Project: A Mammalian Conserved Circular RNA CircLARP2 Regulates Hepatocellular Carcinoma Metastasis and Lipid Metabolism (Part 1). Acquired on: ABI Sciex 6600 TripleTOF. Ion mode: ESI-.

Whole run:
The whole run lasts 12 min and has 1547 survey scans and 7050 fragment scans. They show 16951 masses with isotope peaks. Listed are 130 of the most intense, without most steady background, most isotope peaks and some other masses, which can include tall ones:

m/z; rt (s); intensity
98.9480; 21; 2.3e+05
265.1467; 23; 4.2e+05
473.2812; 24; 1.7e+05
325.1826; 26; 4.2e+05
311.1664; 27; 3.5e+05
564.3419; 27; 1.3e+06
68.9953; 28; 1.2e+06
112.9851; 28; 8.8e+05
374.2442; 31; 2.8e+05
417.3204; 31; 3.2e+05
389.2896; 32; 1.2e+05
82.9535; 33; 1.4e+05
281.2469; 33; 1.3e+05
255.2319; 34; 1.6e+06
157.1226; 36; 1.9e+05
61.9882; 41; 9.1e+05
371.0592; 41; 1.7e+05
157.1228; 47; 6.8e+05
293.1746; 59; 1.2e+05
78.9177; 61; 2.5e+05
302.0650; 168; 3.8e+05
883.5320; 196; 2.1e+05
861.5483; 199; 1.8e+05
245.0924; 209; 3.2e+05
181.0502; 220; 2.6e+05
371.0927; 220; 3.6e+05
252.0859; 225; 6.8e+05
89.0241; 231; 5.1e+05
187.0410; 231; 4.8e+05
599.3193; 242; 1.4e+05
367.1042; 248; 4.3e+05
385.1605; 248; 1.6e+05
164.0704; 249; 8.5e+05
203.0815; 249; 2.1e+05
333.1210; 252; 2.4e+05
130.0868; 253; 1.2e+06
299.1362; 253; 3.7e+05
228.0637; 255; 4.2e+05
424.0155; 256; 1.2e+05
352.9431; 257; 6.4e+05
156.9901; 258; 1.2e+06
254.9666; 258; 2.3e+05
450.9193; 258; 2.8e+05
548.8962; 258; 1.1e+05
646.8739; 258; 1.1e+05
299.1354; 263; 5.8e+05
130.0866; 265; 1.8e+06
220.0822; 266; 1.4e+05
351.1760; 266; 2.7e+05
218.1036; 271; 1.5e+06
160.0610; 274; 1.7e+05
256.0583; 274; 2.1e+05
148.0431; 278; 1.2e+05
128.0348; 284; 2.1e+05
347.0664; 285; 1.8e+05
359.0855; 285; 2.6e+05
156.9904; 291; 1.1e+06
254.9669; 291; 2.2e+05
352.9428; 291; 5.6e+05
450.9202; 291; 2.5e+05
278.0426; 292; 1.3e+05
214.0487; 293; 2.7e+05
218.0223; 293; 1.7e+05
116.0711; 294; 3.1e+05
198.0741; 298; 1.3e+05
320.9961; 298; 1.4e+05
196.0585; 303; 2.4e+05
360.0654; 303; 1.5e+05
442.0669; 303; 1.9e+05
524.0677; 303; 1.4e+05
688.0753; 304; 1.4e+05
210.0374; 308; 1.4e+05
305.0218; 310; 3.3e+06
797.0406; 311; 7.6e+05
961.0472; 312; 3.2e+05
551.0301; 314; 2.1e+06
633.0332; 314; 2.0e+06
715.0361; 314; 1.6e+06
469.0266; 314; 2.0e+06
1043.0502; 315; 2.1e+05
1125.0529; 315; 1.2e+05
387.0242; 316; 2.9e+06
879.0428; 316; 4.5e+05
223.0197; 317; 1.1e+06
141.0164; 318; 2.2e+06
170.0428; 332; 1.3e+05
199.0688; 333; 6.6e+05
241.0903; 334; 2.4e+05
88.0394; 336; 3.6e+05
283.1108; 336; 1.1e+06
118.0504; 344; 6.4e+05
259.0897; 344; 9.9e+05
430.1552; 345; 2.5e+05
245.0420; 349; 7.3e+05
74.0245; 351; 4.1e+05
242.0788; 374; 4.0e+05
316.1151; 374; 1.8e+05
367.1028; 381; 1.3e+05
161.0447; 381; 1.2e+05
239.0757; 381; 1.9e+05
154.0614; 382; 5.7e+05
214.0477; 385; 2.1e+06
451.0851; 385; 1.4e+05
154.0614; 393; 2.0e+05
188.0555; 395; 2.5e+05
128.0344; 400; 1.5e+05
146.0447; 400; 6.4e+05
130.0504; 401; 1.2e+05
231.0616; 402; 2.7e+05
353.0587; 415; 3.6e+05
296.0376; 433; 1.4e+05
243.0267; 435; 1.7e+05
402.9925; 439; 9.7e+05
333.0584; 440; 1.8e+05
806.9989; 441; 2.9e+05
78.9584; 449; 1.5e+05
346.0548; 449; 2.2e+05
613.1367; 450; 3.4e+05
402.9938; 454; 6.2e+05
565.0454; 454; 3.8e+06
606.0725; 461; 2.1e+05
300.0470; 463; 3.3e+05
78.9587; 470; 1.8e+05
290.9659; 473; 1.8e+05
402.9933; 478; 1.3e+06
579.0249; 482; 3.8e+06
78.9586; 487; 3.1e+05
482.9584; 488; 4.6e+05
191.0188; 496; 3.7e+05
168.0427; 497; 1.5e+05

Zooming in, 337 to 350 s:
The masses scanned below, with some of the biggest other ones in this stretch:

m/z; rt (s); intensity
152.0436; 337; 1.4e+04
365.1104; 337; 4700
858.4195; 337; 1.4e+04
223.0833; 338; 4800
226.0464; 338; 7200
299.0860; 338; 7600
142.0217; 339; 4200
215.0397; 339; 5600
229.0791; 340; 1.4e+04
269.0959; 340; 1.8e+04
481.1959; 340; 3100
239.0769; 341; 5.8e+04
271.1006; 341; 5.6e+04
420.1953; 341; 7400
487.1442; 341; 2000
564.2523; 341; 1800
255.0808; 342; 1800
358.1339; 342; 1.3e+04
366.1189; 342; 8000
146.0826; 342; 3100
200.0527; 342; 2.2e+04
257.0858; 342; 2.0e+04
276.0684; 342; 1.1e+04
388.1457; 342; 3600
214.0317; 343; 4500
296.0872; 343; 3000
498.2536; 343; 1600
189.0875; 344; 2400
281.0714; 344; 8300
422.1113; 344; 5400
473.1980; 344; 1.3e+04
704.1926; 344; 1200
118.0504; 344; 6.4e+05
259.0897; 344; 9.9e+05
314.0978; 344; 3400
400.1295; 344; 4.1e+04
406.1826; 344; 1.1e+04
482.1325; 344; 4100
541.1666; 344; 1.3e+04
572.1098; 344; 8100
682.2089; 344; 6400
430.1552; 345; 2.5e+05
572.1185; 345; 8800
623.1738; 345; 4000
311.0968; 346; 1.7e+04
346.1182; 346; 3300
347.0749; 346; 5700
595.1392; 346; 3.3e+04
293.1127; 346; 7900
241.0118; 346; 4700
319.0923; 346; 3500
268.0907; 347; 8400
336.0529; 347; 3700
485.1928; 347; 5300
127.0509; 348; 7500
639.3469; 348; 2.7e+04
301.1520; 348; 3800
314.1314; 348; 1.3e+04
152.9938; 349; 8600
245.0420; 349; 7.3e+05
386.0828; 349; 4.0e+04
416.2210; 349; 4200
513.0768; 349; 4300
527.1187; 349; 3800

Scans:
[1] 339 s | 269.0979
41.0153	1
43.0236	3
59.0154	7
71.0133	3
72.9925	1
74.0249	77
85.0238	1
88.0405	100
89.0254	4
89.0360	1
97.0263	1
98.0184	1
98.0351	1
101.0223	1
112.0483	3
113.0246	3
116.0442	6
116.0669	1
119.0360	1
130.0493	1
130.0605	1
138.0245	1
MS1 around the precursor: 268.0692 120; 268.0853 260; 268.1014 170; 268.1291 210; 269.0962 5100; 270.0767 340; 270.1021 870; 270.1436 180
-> Small ions: 88.0405 C3H6NO2-, 74.0249 C2H4NO2-.

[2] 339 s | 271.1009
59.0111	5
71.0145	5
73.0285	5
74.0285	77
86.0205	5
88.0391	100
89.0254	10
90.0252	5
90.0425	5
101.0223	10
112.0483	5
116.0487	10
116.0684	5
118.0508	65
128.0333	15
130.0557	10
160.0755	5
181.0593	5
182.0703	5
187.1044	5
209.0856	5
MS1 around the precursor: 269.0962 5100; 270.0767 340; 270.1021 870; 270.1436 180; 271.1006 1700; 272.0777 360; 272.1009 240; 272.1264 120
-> Small ions: 118.0508 C4H8NO3-, 88.0391 C3H6NO2-.

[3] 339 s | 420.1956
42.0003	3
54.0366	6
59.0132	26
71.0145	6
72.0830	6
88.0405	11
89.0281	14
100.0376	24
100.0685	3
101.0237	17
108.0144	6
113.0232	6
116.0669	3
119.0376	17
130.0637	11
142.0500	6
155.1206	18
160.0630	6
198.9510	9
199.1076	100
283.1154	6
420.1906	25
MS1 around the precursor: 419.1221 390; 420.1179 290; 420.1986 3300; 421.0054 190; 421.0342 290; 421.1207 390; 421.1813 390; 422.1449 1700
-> Ion formula probably C17H30N3O9-. Estimated probability 0.63.
Possible structures for C17H31N3O9 [M-H]- (probability):
  CC(=O)NC1C(OC(C)C(NC(=O)C(N)C(C)C)C(=O)O)OC(CO)C(O)C1O (in silico) 6%
  CC(=O)NC1C(OC(C)C(N)C(=O)NC(C(=O)O)C(C)C)OC(CO)C(O)C1O (in silico) 4%
  none of these 90%
Peak formulas, by exact mass:
  283.1154 = C9H19N2O8-
  199.1076 = C9H15N2O3-
  142.0500 = C6H8NO3-
  101.0237 = C4H5O3-
  88.0405 = C3H6NO2-
  72.0830 = C4H10N-
  71.0145 = C3H3O2-
  59.0132 = C2H3O2-

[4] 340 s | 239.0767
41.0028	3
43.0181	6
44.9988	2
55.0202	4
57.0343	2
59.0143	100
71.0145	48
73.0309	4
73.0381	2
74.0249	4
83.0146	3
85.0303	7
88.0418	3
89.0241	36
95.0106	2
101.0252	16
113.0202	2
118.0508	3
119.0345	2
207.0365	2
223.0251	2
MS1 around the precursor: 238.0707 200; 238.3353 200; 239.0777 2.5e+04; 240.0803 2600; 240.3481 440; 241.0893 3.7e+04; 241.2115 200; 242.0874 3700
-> Composition C8H15O8-; not identified further. Estimated probability 0.99.
Possible structures for C8H16O8 [M-H]- (probability):
  2-(2,2-dihydroxyethoxy)-6-(hydroxymethyl)oxane-3,4,5-triol, OCC1OC(OCC(O)O)C(O)C(O)C1O 11%
  glycero-galacto-Octulose, OCC(O)C1OC(O)(CO)C(O)C(O)C1O 6%
  2-(1,2-dihydroxyethoxy)-6-(hydroxymethyl)oxane-3,4,5-triol, OCC(O)OC1OC(CO)C(O)C(O)C1O 5%
  6-(1,2,3-trihydroxypropyl)oxane-2,3,4,5-tetrol, OCC(O)C(O)C1OC(O)C(O)C(O)C1O 4%
  none of these 74%
Peak formulas, by exact mass:
  101.0252 = C4H5O3-
  89.0241 = C3H5O3-
  85.0303 = C4H5O2-
  73.0309 = C3H5O2-
  71.0145 = C3H3O2-
  59.0143 = C2H3O2-
  43.0181 = C2H3O-

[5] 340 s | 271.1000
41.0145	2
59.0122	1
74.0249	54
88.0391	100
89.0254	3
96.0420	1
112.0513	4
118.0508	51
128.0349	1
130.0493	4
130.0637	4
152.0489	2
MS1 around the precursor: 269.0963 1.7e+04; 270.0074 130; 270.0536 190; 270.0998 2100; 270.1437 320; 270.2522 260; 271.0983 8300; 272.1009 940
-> Small ions: 118.0508 C4H8NO3-, 88.0391 C3H6NO2-.

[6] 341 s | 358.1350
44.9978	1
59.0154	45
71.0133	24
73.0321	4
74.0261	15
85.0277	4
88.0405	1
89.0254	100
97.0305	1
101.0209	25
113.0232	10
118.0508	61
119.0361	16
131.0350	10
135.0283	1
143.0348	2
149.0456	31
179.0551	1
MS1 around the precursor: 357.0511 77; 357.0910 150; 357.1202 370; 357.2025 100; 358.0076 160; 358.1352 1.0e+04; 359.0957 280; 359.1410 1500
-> Composition C12H24NO11-; not identified further. Estimated probability 0.91.
Peak formulas, by exact mass:
  149.0456 = C5H9O5-
  131.0350 = C5H7O4-
  119.0361 = C4H7O4-
  118.0508 = C4H8NO3-
  113.0232 = C5H5O3-
  89.0254 = C3H5O3-
  74.0261 = C2H4NO2-
  71.0133 = C3H3O2-

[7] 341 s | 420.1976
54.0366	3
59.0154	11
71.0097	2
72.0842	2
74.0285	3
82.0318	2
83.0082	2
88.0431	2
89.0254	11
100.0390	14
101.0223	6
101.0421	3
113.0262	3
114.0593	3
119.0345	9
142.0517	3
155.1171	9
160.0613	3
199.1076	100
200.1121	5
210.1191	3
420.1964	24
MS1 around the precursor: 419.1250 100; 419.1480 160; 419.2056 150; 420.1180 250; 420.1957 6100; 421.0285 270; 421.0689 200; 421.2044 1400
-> Ion formula probably C17H30N3O9-. Estimated probability 0.63.
Possible structures for C17H31N3O9 [M-H]- (probability):
  CC(=O)NC1C(OC(C)C(NC(=O)C(N)C(C)C)C(=O)O)OC(CO)C(O)C1O (in silico) 6%
  CC(=O)NC1C(OC(C)C(N)C(=O)NC(C(=O)O)C(C)C)OC(CO)C(O)C1O (in silico) 4%
  none of these 90%
Peak formulas, by exact mass:
  420.1964 = C17H30N3O9- (precursor)
  199.1076 = C9H15N2O3-
  119.0345 = C4H7O4-
  100.0390 = C4H6NO2-
  89.0254 = C3H5O3-

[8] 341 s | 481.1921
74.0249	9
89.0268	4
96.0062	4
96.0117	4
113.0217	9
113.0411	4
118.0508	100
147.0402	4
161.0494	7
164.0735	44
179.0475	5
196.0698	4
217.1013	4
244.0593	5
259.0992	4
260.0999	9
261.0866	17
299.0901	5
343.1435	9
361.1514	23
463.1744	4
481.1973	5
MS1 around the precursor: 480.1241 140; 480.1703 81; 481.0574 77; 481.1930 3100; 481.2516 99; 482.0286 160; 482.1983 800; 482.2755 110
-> Small ions: 118.0508 C4H8NO3-, 74.0249 C2H4NO2-.

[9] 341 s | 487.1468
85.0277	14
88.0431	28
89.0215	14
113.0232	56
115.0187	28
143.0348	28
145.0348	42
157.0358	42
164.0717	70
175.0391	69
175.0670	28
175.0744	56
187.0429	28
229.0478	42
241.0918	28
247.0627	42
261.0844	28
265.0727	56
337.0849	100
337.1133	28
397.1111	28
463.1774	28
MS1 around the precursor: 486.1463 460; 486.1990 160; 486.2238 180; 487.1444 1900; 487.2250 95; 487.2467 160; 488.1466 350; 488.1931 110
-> Ion formula probably C21H27O13-. A better scan would help confirm this.

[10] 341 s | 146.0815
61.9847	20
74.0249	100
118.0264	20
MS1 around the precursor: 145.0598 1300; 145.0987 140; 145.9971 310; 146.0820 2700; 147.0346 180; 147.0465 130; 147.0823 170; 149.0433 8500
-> C6H12NO3-; most likely C6H13NO3 as [M-H]-. No structure assigned. Estimated probability 0.83.
Possible structures for C6H13NO3 [M-H]- (probability):
  CC(C)C(O)C(N)C(=O)O 24%
  none of these 76%
Peak formulas, by exact mass:
  74.0249 = C2H4NO2- (C4H8O lost)

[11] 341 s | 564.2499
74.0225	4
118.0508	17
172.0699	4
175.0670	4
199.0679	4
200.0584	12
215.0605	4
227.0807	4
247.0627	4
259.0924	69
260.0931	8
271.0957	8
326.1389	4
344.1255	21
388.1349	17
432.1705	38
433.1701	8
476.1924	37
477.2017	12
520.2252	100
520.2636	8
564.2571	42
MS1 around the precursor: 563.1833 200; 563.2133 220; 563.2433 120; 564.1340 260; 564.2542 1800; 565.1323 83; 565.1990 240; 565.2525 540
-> Small ions: 118.0508 C4H8NO3-.

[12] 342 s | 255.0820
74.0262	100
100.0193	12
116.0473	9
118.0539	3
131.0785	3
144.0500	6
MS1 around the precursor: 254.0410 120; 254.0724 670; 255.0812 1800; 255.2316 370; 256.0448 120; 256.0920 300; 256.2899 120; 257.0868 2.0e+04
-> Small ions: 74.0262 C2H4NO2-. Ranked ion formulas (unconfirmed): C11H15N2O3S- 0.27.

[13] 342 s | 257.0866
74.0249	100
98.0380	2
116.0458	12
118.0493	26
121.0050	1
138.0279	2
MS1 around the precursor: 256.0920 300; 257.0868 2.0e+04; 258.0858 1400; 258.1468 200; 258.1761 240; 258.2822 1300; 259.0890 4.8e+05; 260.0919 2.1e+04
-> Composition C8H17O9-; not identified further. Another ion of the same compound would help confirm this. Much of the strong signal is not assigned to this ion.

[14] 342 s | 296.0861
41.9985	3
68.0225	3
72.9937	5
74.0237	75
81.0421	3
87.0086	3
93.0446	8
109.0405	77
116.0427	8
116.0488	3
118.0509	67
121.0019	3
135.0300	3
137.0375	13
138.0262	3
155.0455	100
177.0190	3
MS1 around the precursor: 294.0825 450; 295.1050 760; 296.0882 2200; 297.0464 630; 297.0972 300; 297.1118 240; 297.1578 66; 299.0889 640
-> Small ions: 118.0509 C4H8NO3-, 74.0237 C2H4NO2-, 72.9937 C2HO3-.

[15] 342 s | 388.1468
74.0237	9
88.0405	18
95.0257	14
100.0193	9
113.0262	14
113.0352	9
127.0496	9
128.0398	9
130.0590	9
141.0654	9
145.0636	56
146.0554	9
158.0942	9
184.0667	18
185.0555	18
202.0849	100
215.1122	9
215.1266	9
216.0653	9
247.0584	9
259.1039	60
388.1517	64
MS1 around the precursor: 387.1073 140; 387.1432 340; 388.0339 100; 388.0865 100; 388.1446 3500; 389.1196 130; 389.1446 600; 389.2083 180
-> Precursor loses C5H7NO3 to 259.1039. Small ions: 88.0405 C3H6NO2-, 74.0237 C2H4NO2-.

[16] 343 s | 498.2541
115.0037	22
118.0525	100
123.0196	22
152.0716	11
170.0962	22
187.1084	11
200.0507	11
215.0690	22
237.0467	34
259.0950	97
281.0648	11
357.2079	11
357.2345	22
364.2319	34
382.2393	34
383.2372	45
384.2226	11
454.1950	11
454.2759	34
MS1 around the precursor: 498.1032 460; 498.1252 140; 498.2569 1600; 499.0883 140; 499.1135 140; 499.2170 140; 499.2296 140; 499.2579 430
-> Precursor loses C2H8NO4P to 357.2345. Small ions: 115.0037 C4H3O4-.

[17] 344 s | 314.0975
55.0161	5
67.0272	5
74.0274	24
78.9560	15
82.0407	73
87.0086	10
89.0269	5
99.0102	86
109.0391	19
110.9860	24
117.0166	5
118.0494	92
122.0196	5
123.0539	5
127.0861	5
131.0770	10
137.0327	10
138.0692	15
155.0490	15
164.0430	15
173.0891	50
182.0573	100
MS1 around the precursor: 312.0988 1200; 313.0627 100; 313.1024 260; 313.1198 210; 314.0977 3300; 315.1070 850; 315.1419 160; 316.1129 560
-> Composition C12H16N3O7-; not identified further. Estimated probability 0.99. Likely class: Purine nucleosides.
Peak formulas, by exact mass:
  182.0573 = C7H8N3O3-
  99.0102 = C4H3O3-
  87.0086 = C3H3O3-
  82.0407 = C3H4N3-

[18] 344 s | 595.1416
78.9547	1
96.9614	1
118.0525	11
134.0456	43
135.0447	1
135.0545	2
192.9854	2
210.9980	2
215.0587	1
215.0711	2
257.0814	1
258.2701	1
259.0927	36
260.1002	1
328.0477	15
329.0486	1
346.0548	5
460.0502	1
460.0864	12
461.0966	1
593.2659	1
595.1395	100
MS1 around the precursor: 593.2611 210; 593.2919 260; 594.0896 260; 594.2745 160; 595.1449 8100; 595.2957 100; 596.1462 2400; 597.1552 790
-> Composition C20H24N10O10P-; not identified further. Estimated probability 0.98. Likely class: Purine nucleotides.
Peak formulas, by exact mass:
  595.1395 = C20H24N10O10P- (precursor)
  134.0456 = C4H8NO4-

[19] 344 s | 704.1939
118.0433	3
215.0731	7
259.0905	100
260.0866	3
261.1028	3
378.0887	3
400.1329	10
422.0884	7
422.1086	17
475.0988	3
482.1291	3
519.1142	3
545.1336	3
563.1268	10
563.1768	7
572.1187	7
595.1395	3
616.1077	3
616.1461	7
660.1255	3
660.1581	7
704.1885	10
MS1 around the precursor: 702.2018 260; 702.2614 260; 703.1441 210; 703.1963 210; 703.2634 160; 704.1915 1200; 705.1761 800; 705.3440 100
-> Ranked ion formulas (unconfirmed): C31H34N3O16- 0.26.

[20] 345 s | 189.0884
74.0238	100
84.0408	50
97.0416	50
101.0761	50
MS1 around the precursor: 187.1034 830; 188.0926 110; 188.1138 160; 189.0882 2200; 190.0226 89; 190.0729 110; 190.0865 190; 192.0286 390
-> C7H13N2O4-; most likely C7H14N2O4 as [M-H]-. No structure assigned. Estimated probability 0.85. Likely class: Carboxylic acids and derivatives.
Peak formulas, by exact mass:
  97.0416 = C4H5N2O- (C3H8O3 lost)
  74.0238 = C2H4NO2-

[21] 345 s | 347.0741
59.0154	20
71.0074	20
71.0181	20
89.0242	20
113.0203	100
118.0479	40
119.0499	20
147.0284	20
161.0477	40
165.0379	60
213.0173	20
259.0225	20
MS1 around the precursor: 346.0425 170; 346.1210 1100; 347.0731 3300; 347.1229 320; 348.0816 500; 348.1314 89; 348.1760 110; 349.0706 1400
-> Ion formula probably C11H20ClO10-. Another ion of the same compound would help confirm this. Much of the strong signal is not assigned to this ion.

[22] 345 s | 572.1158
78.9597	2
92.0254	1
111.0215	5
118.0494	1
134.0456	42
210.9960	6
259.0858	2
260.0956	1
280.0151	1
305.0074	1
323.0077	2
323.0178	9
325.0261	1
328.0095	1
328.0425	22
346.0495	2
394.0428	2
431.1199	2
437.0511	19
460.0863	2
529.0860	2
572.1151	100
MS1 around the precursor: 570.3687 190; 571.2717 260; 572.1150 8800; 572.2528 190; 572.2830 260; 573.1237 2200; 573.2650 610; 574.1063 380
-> Tentatively Nc1ncnc2c1ncn2C1OC(CO)C(OP(=O)(O)OCC2OC(n3ccc(=O)[nH]c3=O)C(O)C2O)C1O or a related isomer (C19H24N7O12P, [M-H]-). Estimated probability 0.52.
Possible structures for C19H24N7O12P [M-H]- (probability):
  Nc1ncnc2c1ncn2C1OC(CO)C(OP(=O)(O)OCC2OC(n3ccc(=O)[nH]c3=O)C(O)C2O)C1O 21%
  Uridylyladenosine, Nc1ncnc2c1ncn2C1OC(COP(=O)(O)OC2C(CO)OC(n3ccc(=O)[nH]c3=O)C2O)C(O)C1O 12%
  Nc1ncnc2c1ncn2C1OC(COP(=O)(O)OC2C(O)C(CO)OC2n2ccc(O)nc2=O)C(O)C1O 6%
  none of these 61%
Peak formulas, by exact mass:
  572.1151 = C19H23N7O12P- (precursor)
  323.0077 = C12H8N2O7P-
  134.0456 = C4H8NO4-
  111.0215 = C2H8O3P-
  78.9597 = O3P-

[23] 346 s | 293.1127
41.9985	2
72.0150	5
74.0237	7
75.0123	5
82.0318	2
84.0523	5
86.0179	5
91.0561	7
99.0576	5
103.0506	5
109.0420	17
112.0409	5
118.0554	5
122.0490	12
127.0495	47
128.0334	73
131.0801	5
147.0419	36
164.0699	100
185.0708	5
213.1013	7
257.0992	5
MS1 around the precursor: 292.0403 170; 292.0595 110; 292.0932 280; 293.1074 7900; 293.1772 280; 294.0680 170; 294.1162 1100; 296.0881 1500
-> Composition C14H17N2O5-; not identified further. Estimated probability 0.99. Likely class: Carboxylic acids and derivatives.
Peak formulas, by exact mass:
  185.0708 = C11H9N2O-
  147.0419 = C4H7N2O4-
  112.0409 = C5H6NO2-
  109.0420 = C5H5N2O-
  103.0506 = C3H7N2O2-
  99.0576 = C4H7N2O-
  91.0561 = C7H7-
  74.0237 = C2H4NO2-

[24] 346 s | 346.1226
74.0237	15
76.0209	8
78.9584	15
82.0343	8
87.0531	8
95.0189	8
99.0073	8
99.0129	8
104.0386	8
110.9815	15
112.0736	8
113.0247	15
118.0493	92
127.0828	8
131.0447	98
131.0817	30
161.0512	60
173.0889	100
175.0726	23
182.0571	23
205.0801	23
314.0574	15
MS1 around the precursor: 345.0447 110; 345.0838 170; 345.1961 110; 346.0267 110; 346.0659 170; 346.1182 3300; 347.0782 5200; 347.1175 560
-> Small ions: 131.0817 C5H11N2O2-, 113.0247 C5H5O3-, 74.0237 C2H4NO2-.

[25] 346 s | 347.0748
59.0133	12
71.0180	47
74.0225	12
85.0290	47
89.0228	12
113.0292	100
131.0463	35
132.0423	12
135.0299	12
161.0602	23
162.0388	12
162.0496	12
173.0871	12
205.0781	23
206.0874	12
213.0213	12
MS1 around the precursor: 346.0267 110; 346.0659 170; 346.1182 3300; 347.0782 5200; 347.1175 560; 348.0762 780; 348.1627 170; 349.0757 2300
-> Composition C11H20ClO10-; not identified further. Another ion of the same compound would help confirm this. Much of the strong signal is not assigned to this ion.

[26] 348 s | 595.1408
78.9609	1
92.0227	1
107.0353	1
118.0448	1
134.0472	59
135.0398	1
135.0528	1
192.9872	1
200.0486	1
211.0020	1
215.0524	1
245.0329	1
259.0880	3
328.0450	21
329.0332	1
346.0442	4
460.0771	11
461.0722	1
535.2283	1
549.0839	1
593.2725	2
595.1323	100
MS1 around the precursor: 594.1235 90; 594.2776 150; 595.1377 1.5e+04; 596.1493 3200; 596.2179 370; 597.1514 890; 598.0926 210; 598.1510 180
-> Ranked ion formulas (unconfirmed): C25H27N2O15- 0.31.

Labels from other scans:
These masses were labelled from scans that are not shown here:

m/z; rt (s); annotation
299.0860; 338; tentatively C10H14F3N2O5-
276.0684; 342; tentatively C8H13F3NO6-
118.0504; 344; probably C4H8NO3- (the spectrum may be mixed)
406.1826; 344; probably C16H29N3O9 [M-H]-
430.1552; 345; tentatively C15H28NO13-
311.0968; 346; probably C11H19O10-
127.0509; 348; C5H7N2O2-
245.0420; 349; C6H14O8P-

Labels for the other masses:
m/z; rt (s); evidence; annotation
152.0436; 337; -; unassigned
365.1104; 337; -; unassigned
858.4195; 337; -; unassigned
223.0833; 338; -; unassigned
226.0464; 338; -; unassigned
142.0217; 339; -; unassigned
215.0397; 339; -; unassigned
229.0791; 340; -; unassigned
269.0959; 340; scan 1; unassigned
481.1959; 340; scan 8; unassigned
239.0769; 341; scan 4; C8H15O8-
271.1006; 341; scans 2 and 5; unassigned
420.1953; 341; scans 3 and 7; tentatively C17H30N3O9-
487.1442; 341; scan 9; tentatively C21H27O13-
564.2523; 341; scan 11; unassigned
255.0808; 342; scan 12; unassigned
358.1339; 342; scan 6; C12H24NO11-
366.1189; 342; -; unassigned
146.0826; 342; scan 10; probably C6H13NO3 [M-H]-
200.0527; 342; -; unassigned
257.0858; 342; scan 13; probably C8H17O9- (the spectrum may be mixed)
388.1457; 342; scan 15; unassigned
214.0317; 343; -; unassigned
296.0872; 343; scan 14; unassigned
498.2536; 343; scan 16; unassigned
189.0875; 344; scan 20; probably C7H14N2O4 [M-H]-
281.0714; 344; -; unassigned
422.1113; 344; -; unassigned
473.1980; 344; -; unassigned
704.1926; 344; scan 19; unassigned
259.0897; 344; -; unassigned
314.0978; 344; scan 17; C12H16N3O7-
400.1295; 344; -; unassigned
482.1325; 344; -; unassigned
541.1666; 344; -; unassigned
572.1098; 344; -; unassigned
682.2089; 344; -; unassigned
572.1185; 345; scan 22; tentatively Nc1ncnc2c1ncn2C1OC(CO)C(OP(=O)(O)OCC2OC(n3ccc(=O)[nH]c3=O)C(O)C2O)C1O or an isomer, C19H24N7O12P [M-H]-
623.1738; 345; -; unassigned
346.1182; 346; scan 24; unassigned
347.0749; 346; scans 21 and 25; tentatively C11H20ClO10- (the spectrum may be mixed)
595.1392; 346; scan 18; C20H24N10O10P-
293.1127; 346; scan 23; C14H17N2O5-
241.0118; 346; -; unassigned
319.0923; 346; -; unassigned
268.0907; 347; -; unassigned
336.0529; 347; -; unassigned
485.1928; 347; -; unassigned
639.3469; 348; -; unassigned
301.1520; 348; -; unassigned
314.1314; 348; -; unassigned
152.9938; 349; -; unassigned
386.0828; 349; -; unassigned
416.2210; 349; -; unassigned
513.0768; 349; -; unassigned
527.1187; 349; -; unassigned